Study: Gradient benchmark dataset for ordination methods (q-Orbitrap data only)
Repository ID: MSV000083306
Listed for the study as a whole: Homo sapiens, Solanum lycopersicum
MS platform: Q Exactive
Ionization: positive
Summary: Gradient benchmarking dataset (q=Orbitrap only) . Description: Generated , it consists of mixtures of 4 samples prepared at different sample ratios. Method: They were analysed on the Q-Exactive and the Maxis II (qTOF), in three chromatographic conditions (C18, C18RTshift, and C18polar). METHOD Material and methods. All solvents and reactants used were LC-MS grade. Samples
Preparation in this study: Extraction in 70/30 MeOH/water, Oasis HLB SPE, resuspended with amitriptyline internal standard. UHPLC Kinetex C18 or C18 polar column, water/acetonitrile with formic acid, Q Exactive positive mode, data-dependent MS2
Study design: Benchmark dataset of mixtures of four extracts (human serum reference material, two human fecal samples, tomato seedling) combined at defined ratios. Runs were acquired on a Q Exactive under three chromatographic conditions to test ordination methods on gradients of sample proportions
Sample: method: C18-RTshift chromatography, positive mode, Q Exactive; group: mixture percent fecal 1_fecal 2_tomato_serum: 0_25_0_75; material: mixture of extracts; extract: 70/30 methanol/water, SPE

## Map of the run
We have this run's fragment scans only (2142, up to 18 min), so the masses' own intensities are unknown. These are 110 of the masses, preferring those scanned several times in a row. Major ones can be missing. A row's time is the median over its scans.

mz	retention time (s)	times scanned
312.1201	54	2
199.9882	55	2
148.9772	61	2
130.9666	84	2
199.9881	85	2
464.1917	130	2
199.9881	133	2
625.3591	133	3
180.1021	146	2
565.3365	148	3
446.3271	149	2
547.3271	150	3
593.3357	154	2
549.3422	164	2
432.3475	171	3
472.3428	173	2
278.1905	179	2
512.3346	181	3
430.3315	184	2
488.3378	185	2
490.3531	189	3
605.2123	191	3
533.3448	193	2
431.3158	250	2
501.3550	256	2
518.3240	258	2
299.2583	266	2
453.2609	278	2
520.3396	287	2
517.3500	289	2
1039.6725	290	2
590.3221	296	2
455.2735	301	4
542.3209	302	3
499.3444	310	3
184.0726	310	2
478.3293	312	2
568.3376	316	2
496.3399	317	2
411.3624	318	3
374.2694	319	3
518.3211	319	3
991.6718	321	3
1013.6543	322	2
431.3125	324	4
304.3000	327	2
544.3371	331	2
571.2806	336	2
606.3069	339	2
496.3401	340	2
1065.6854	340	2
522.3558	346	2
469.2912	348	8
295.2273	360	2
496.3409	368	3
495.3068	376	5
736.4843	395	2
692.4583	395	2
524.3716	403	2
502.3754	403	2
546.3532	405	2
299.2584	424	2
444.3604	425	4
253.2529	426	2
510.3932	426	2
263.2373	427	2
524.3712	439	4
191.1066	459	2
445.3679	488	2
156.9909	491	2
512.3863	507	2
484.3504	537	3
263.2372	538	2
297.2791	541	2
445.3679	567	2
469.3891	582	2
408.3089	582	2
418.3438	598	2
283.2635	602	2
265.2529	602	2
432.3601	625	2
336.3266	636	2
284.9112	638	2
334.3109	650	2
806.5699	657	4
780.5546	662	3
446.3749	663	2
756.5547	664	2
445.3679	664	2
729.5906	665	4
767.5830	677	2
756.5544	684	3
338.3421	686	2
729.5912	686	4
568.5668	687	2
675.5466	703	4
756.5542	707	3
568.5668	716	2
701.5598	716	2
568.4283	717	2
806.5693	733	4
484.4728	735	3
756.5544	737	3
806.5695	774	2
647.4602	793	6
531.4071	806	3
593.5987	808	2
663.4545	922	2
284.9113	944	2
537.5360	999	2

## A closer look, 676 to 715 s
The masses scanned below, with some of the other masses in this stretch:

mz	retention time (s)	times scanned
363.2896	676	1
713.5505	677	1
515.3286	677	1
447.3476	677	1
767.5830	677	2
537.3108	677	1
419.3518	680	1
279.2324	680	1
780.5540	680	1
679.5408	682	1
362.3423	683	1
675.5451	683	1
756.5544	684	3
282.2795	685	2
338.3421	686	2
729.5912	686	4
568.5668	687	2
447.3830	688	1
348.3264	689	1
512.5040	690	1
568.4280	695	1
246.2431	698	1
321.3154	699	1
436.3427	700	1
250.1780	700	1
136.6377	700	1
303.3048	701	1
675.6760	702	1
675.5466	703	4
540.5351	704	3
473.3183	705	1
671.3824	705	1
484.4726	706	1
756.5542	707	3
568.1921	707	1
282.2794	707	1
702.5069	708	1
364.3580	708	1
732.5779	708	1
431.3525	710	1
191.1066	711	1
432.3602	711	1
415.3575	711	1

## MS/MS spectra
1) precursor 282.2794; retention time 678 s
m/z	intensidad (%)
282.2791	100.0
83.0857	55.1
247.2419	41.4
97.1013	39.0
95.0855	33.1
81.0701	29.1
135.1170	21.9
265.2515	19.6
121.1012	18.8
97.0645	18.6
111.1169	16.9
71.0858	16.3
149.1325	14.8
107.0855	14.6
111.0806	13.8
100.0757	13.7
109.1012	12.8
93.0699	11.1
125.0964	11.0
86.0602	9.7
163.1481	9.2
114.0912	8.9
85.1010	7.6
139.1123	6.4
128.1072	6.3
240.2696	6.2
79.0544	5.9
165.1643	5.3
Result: Ion formula C18H36NO+; adduct and structure open. Class: Fatty Acyls.
Peak assignments:
  m/z 71.0858 C5H11+
  m/z 79.0544 C6H7+
  m/z 81.0701 C6H9+
  m/z 83.0857 C6H11+ (loss of C12H25NO)
  m/z 85.1010 C6H13+ (loss of C12H23NO)
  m/z 86.0602 C4H8NO+ (loss of C14H28)
  m/z 93.0699 C7H9+
  m/z 95.0855 C7H11+ (loss of C11H25NO)
  m/z 97.0645 C6H9O+ (loss of C12H27N)
  m/z 97.1013 C7H13+ (loss of C11H23NO)
  m/z 100.0757 C5H10NO+ (loss of C13H26)
  m/z 107.0855 C8H11+
  m/z 109.1012 C8H13+ (loss of C10H23NO)
  m/z 111.0806 C7H11O+ (loss of C11H25N)
  m/z 111.1169 C8H15+ (loss of C10H21NO)
  m/z 114.0912 C6H12NO+ (loss of C12H24)
  m/z 121.1012 C9H13+
  m/z 125.0964 C8H13O+ (loss of C10H23N)
  m/z 128.1072 C7H14NO+ (loss of C11H22)
  m/z 135.1170 C10H15+
  m/z 139.1123 C9H15O+ (loss of C9H21N)
  m/z 149.1325 C11H17+
  m/z 165.1643 C12H21+ (loss of C6H15NO)
  m/z 240.2696 C16H34N+ (loss of C2H2O)
  m/z 247.2419 C18H31+ (loss of H2O + NH3)
  m/z 282.2791 C18H36NO+ precursor

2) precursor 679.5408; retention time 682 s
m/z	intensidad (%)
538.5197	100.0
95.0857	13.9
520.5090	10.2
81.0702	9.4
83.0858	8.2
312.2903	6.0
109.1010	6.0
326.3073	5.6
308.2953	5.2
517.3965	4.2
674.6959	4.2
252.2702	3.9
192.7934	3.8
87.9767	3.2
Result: Probably PE-Cer 34:0;O3, C36H75N2O7P, as [M+H]+.
Peak assignments:
  m/z 81.0702 C6H9+
  m/z 83.0858 C6H11+
  m/z 95.0857 C7H11+
  m/z 109.1010 C8H13+
  m/z 308.2953 C20H38NO+
  m/z 312.2903 C19H38NO2+
  m/z 520.5090 C34H66NO2+
  m/z 538.5197 C34H68NO3+ (loss of C2H8NO4P)

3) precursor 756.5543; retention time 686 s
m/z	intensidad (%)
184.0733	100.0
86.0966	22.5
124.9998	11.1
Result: PC 34:3, C42H78NO8P, [M+H]+; phosphatidylcholine by its class-specific fragments.
Peak assignments:
  m/z 86.0966 C5H12N+
  m/z 124.9998 C2H6O4P+
  m/z 184.0733 C5H15NO4P+

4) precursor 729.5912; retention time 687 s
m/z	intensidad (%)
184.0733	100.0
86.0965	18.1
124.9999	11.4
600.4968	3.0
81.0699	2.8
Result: [M+H]+ of SM 36:2;O2, C41H81N2O6P (rule-based lipid annotation). Sum composition; the individual chains are not resolved.
Peak assignments:
  m/z 86.0965 C5H12N+
  m/z 124.9999 C2H6O4P+
  m/z 184.0733 C5H15NO4P+

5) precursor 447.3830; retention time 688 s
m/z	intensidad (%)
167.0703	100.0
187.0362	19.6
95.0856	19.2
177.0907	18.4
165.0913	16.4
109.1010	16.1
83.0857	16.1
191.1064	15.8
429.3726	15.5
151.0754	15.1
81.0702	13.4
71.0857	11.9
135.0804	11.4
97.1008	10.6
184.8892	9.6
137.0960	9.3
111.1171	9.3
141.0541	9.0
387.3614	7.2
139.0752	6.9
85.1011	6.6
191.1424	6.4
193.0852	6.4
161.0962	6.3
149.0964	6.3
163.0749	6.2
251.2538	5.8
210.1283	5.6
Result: Ion formula C29H51O3+; adduct and structure open.
Peak assignments:
  m/z 71.0857 C5H11+
  m/z 81.0702 C6H9+
  m/z 83.0857 C6H11+
  m/z 85.1011 C6H13+
  m/z 95.0856 C7H11+
  m/z 97.1008 C7H13+
  m/z 109.1010 C8H13+
  m/z 111.1171 C8H15+
  m/z 135.0804 C9H11O+
  m/z 137.0960 C9H13O+
  m/z 139.0752 C8H11O2+
  m/z 141.0541 C7H9O3+
  m/z 149.0964 C10H13O+
  m/z 151.0754 C9H11O2+
  m/z 161.0962 C11H13O+
  m/z 163.0749 C10H11O2+
  m/z 165.0913 C10H13O2+
  m/z 167.0703 C9H11O3+
  m/z 177.0907 C11H13O2+
  m/z 191.1064 C12H15O2+
  m/z 191.1424 C13H19O+
  m/z 193.0852 C11H13O3+
  m/z 387.3614 C27H47O+ (loss of C2H4O2)
  m/z 429.3726 C29H49O2+ (loss of H2O)

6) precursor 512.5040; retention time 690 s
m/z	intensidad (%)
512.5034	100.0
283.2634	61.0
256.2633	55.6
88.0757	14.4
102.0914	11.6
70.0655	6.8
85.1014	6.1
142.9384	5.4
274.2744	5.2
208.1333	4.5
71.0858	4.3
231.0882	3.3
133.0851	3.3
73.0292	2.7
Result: Ion formula C32H66NO3+; adduct and structure open.
Peak assignments:
  m/z 70.0655 C4H8N+
  m/z 71.0858 C5H11+
  m/z 73.0292 C3H5O2+
  m/z 85.1014 C6H13+
  m/z 88.0757 C4H10NO+
  m/z 102.0914 C5H12NO+
  m/z 256.2633 C16H34NO+
  m/z 274.2744 C16H36NO2+
  m/z 283.2634 C18H35O2+
  m/z 512.5034 C32H66NO3+ precursor

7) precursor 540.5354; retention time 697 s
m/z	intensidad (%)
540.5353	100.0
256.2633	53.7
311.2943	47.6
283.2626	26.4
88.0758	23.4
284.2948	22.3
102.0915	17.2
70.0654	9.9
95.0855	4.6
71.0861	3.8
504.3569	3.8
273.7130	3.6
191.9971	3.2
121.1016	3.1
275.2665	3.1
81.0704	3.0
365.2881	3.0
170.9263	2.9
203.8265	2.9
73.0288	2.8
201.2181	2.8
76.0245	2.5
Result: Ion formula C34H70NO3+; adduct and structure open.
Peak assignments:
  m/z 70.0654 C4H8N+
  m/z 71.0861 C5H11+
  m/z 73.0288 C3H5O2+
  m/z 81.0704 C6H9+
  m/z 88.0758 C4H10NO+
  m/z 95.0855 C7H11+
  m/z 102.0915 C5H12NO+
  m/z 121.1016 C9H13+
  m/z 256.2633 C16H34NO+
  m/z 283.2626 C18H35O2+
  m/z 284.2948 C18H38NO+
  m/z 311.2943 C20H39O2+
  m/z 540.5353 C34H70NO3+ precursor

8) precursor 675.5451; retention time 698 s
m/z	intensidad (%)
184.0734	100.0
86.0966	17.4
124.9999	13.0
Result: Level 3: SM 32:1;O2 | C37H75N2O6P | [M+H]+.
Peak assignments:
  m/z 86.0966 C5H12N+
  m/z 124.9999 C2H6O4P+
  m/z 184.0734 C5H15NO4P+

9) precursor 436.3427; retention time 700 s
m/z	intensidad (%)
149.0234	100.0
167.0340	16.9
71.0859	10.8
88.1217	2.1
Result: C26H46NO4+; most likely C26H42O4 as [M+NH4]+. No structure assigned.
Peak assignments:
  m/z 71.0859 C5H11+
  m/z 149.0234 C8H5O3+
  m/z 167.0340 C8H7O4+
Chance of each structure for C26H42O4 [M+NH4]+:
  Dinonyl phthalate, CCCCCCCCCOC(=O)c1ccccc1C(=O)OCCCCCCCCC: 11%
  Octyl decyl phthalate, CCCCCCCCCCOC(=O)c1ccccc1C(=O)OCCCCCCCC: 5%
  1-O-heptyl 2-O-undecyl benzene-1,2-dicarboxylate, CCCCCCCCCCCOC(=O)c1ccccc1C(=O)OCCCCCCC: 4%
  bis(2-ethylheptyl) benzene-1,2-dicarboxylate, CCCCCC(CC)COC(=O)c1ccccc1C(=O)OCC(CC)CCCCC: 3%
  other: 77%

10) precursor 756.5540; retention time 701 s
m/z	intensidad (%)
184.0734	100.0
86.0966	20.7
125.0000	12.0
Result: Fragments are those of a phosphatidylcholine. Mass fits PC 34:3, C42H78NO8P, as [M+H]+.
Peak assignments:
  m/z 86.0966 C5H12N+
  m/z 125.0000 C2H6O4P+
  m/z 184.0734 C5H15NO4P+

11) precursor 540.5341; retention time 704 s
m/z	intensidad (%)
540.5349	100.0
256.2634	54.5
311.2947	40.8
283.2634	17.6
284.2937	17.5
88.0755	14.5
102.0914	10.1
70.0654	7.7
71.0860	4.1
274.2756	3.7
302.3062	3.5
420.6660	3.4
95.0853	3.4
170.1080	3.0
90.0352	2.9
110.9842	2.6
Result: Ion formula C34H70NO3+; adduct and structure open.
Peak assignments:
  m/z 70.0654 C4H8N+
  m/z 71.0860 C5H11+
  m/z 88.0755 C4H10NO+
  m/z 95.0853 C7H11+
  m/z 102.0914 C5H12NO+
  m/z 256.2634 C16H34NO+
  m/z 283.2634 C18H35O2+
  m/z 302.3062 C18H40NO2+
  m/z 311.2947 C20H39O2+
  m/z 540.5349 C34H70NO3+ precursor

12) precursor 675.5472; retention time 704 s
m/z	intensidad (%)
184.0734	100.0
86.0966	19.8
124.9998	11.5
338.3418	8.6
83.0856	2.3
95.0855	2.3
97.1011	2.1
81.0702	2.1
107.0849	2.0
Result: SM 32:1;O2, C37H75N2O6P, [M+H]+; sphingomyelin by its class-specific fragments.
Peak assignments:
  m/z 86.0966 C5H12N+
  m/z 124.9998 C2H6O4P+
  m/z 184.0734 C5H15NO4P+
  m/z 338.3418 C22H44NO+

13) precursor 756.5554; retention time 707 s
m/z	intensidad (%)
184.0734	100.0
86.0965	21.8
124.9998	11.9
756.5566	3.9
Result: Lipid: PC 34:3 (C42H78NO8P, [M+H]+).
Peak assignments:
  m/z 86.0965 C5H12N+
  m/z 124.9998 C2H6O4P+
  m/z 184.0734 C5H15NO4P+
  m/z 756.5566 C42H79NO8P+ precursor

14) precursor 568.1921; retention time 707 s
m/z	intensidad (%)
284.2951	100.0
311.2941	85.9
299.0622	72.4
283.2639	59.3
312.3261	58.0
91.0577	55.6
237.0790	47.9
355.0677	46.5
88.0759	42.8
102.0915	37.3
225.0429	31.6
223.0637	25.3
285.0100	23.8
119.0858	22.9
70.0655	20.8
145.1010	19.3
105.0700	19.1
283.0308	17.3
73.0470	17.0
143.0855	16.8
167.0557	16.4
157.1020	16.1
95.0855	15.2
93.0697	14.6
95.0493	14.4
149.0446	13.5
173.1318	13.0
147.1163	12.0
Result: Likely siloxane background ion.

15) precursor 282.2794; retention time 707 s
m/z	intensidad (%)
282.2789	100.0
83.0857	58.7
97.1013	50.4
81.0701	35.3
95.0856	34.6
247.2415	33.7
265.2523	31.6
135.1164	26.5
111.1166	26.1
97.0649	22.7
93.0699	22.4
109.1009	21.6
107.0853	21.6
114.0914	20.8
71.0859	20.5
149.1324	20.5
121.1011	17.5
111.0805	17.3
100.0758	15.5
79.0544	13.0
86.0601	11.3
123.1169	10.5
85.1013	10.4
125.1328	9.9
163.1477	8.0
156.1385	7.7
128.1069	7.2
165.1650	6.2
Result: FA 18:1 amide, C18H35NO, [M+H]+ (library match). Belongs to fatty acid amide.
Peak assignments:
  m/z 71.0859 C5H11+
  m/z 79.0544 C6H7+
  m/z 81.0701 C6H9+
  m/z 83.0857 C6H11+ (loss of C12H25NO)
  m/z 85.1013 C6H13+ (loss of C12H23NO)
  m/z 86.0601 C4H8NO+ (loss of C14H28)
  m/z 93.0699 C7H9+
  m/z 95.0856 C7H11+ (loss of C11H25NO)
  m/z 97.0649 C6H9O+ (loss of C12H27N)
  m/z 97.1013 C7H13+ (loss of C11H23NO)
  m/z 100.0758 C5H10NO+ (loss of C13H26)
  m/z 107.0853 C8H11+
  m/z 109.1009 C8H13+ (loss of C10H23NO)
  m/z 111.0805 C7H11O+ (loss of C11H25N)
  m/z 111.1166 C8H15+ (loss of C10H21NO)
  m/z 114.0914 C6H12NO+ (loss of C12H24)
  m/z 121.1011 C9H13+
  m/z 123.1169 C9H15+ (loss of C9H21NO)
  m/z 125.1328 C9H17+ (loss of C9H19NO)
  m/z 128.1069 C7H14NO+ (loss of C11H22)
  m/z 135.1164 C10H15+
  m/z 149.1324 C11H17+
  m/z 156.1385 C9H18NO+ (loss of C9H18)
  m/z 247.2415 C18H31+ (loss of H2O + NH3)
  m/z 265.2523 C18H33O+ (loss of NH3)
  m/z 282.2789 C18H36NO+ precursor

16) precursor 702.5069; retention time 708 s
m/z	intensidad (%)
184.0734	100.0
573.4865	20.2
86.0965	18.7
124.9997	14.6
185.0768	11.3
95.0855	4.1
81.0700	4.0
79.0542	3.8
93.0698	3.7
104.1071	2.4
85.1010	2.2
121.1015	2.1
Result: PC 30:2, C38H72NO8P, [M+H]+; phosphatidylcholine by its class-specific fragments.
Peak assignments:
  m/z 86.0965 C5H12N+
  m/z 95.0855 C7H11+
  m/z 124.9997 C2H6O4P+
  m/z 184.0734 C5H15NO4P+
  m/z 573.4865 C37H65O4+

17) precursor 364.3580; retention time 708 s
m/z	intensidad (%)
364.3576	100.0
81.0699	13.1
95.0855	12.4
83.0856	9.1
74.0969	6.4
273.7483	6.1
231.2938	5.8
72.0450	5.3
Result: Tentative composition C24H46NO+.
Peak assignments:
  m/z 72.0450 C3H6NO+
  m/z 74.0969 C4H12N+
  m/z 81.0699 C6H9+
  m/z 83.0856 C6H11+
  m/z 95.0855 C7H11+
  m/z 364.3576 C24H46NO+ precursor

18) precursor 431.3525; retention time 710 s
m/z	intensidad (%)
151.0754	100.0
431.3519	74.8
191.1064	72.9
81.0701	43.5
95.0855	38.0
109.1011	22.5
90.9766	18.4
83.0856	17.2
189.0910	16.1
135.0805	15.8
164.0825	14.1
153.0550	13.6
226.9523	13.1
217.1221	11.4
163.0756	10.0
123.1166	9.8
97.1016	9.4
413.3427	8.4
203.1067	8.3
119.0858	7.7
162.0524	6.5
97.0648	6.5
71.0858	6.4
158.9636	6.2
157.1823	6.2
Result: Ion formula C28H47O3+; adduct and structure open. Class: Prenol lipids.
Peak assignments:
  m/z 71.0858 C5H11+
  m/z 81.0701 C6H9+
  m/z 83.0856 C6H11+
  m/z 95.0855 C7H11+
  m/z 97.0648 C6H9O+
  m/z 97.1016 C7H13+
  m/z 109.1011 C8H13+
  m/z 119.0858 C9H11+
  m/z 123.1166 C9H15+
  m/z 135.0805 C9H11O+
  m/z 151.0754 C9H11O2+
  m/z 153.0550 C8H9O3+
  m/z 163.0756 C10H11O2+
  m/z 164.0825 C10H12O2+•
  m/z 189.0910 C12H13O2+
  m/z 191.1064 C12H15O2+
  m/z 203.1067 C13H15O2+
  m/z 217.1221 C14H17O2+
  m/z 413.3427 C28H45O2+ (loss of H2O)
  m/z 431.3519 C28H47O3+ precursor

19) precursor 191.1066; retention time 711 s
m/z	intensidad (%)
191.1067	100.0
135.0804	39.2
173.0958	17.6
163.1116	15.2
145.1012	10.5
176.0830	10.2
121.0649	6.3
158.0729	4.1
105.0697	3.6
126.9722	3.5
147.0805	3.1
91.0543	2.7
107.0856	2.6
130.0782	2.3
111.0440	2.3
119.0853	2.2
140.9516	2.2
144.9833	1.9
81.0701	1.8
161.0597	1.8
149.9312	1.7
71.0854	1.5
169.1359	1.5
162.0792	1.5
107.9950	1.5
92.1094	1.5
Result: Ion formula C12H15O2+; adduct and structure open.
Peak assignments:
  m/z 81.0701 C6H9+ (loss of C6H6O2)
  m/z 91.0543 C7H7+ (loss of C5H8O2)
  m/z 105.0697 C8H9+ (loss of C4H6O2)
  m/z 107.0856 C8H11+ (loss of C4H4O2)
  m/z 111.0440 C6H7O2+ (loss of C6H8)
  m/z 119.0853 C9H11+ (loss of C3H4O2)
  m/z 121.0649 C8H9O+ (loss of C4H6O)
  m/z 135.0804 C9H11O+ (loss of C3H4O)
  m/z 145.1012 C11H13+ (loss of CH2O2)
  m/z 147.0805 C10H11O+ (loss of C2H4O)
  m/z 158.0729 C11H10O+•
  m/z 161.0597 C10H9O2+ (loss of C2H6)
  m/z 163.1116 C11H15O+ (loss of CO)
  m/z 173.0958 C12H13O+ (loss of H2O)
  m/z 176.0830 C11H12O2+•
  m/z 191.1067 C12H15O2+ precursor

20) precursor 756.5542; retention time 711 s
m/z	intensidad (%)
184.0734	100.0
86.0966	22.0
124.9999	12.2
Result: Level 3: PC 34:3 | C42H78NO8P | [M+H]+.
Peak assignments:
  m/z 86.0966 C5H12N+
  m/z 124.9999 C2H6O4P+
  m/z 184.0734 C5H15NO4P+

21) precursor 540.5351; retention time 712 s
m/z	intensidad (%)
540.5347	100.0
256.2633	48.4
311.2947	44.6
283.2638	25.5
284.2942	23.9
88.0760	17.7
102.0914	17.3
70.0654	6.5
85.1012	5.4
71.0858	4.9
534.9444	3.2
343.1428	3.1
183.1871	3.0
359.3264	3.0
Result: Ion formula C34H70NO3+; adduct and structure open.
Peak assignments:
  m/z 70.0654 C4H8N+
  m/z 71.0858 C5H11+
  m/z 85.1012 C6H13+
  m/z 88.0760 C4H10NO+
  m/z 102.0914 C5H12NO+
  m/z 256.2633 C16H34NO+
  m/z 283.2638 C18H35O2+
  m/z 284.2942 C18H38NO+
  m/z 311.2947 C20H39O2+
  m/z 540.5347 C34H70NO3+ precursor

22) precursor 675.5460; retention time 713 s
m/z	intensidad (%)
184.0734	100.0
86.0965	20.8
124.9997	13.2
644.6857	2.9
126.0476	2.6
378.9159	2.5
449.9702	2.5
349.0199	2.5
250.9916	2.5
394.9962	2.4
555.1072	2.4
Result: [M+H]+ of SM 32:1;O2, C37H75N2O6P (rule-based lipid annotation).
Peak assignments:
  m/z 86.0965 C5H12N+
  m/z 124.9997 C2H6O4P+
  m/z 184.0734 C5H15NO4P+

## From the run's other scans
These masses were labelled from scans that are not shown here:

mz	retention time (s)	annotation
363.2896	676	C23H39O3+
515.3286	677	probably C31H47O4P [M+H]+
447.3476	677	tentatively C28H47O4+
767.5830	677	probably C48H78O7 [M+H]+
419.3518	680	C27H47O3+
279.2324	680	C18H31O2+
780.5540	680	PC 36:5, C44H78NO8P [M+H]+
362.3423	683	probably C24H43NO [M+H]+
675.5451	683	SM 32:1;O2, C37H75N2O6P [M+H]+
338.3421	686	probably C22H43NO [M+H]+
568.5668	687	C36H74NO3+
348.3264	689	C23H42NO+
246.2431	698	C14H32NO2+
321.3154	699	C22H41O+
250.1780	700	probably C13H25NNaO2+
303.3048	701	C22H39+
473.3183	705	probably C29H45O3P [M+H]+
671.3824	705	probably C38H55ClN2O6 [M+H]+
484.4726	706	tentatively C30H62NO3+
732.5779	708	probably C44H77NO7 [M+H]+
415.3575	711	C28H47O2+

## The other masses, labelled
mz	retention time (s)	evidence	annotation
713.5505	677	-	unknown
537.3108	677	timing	probably [M+Na]+ of the molecule that gives 515.3286 (C31H47O4P)
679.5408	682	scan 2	likely PE-Cer 34:0;O3, C36H75N2O7P [M+H]+
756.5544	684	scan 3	PC 34:3, C42H78NO8P [M+H]+
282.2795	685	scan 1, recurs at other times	C18H36NO+ (perhaps background, or a peak's tail)
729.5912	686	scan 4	SM 36:2;O2, C41H81N2O6P [M+H]+
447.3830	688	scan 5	C29H51O3+
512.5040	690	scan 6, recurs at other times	C32H66NO3+ (perhaps background, or a peak's tail)
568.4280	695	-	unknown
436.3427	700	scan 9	probably C26H42O4 [M+NH4]+
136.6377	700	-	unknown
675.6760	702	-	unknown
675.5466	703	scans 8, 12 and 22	SM 32:1;O2, C37H75N2O6P [M+H]+
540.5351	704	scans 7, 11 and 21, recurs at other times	C34H70NO3+ (perhaps background, or a peak's tail)
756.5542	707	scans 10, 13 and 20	PC 34:3, C42H78NO8P [M+H]+
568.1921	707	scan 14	probably a siloxane background ion
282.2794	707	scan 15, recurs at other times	putatively FA 18:1 amide, C18H35NO [M+H]+, usually a lab contaminant (perhaps background, or a peak's tail)
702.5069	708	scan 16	PC 30:2, C38H72NO8P [M+H]+
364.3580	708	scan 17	tentatively C24H46NO+
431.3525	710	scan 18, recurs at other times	C28H47O3+ (perhaps background, or a peak's tail)
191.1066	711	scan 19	C12H15O2+
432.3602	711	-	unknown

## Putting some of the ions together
- At 677 s, 2 masses probably come from one molecule, C31H47O4P: 515.3286 [M+H]+ and 537.3108 [M+Na]+.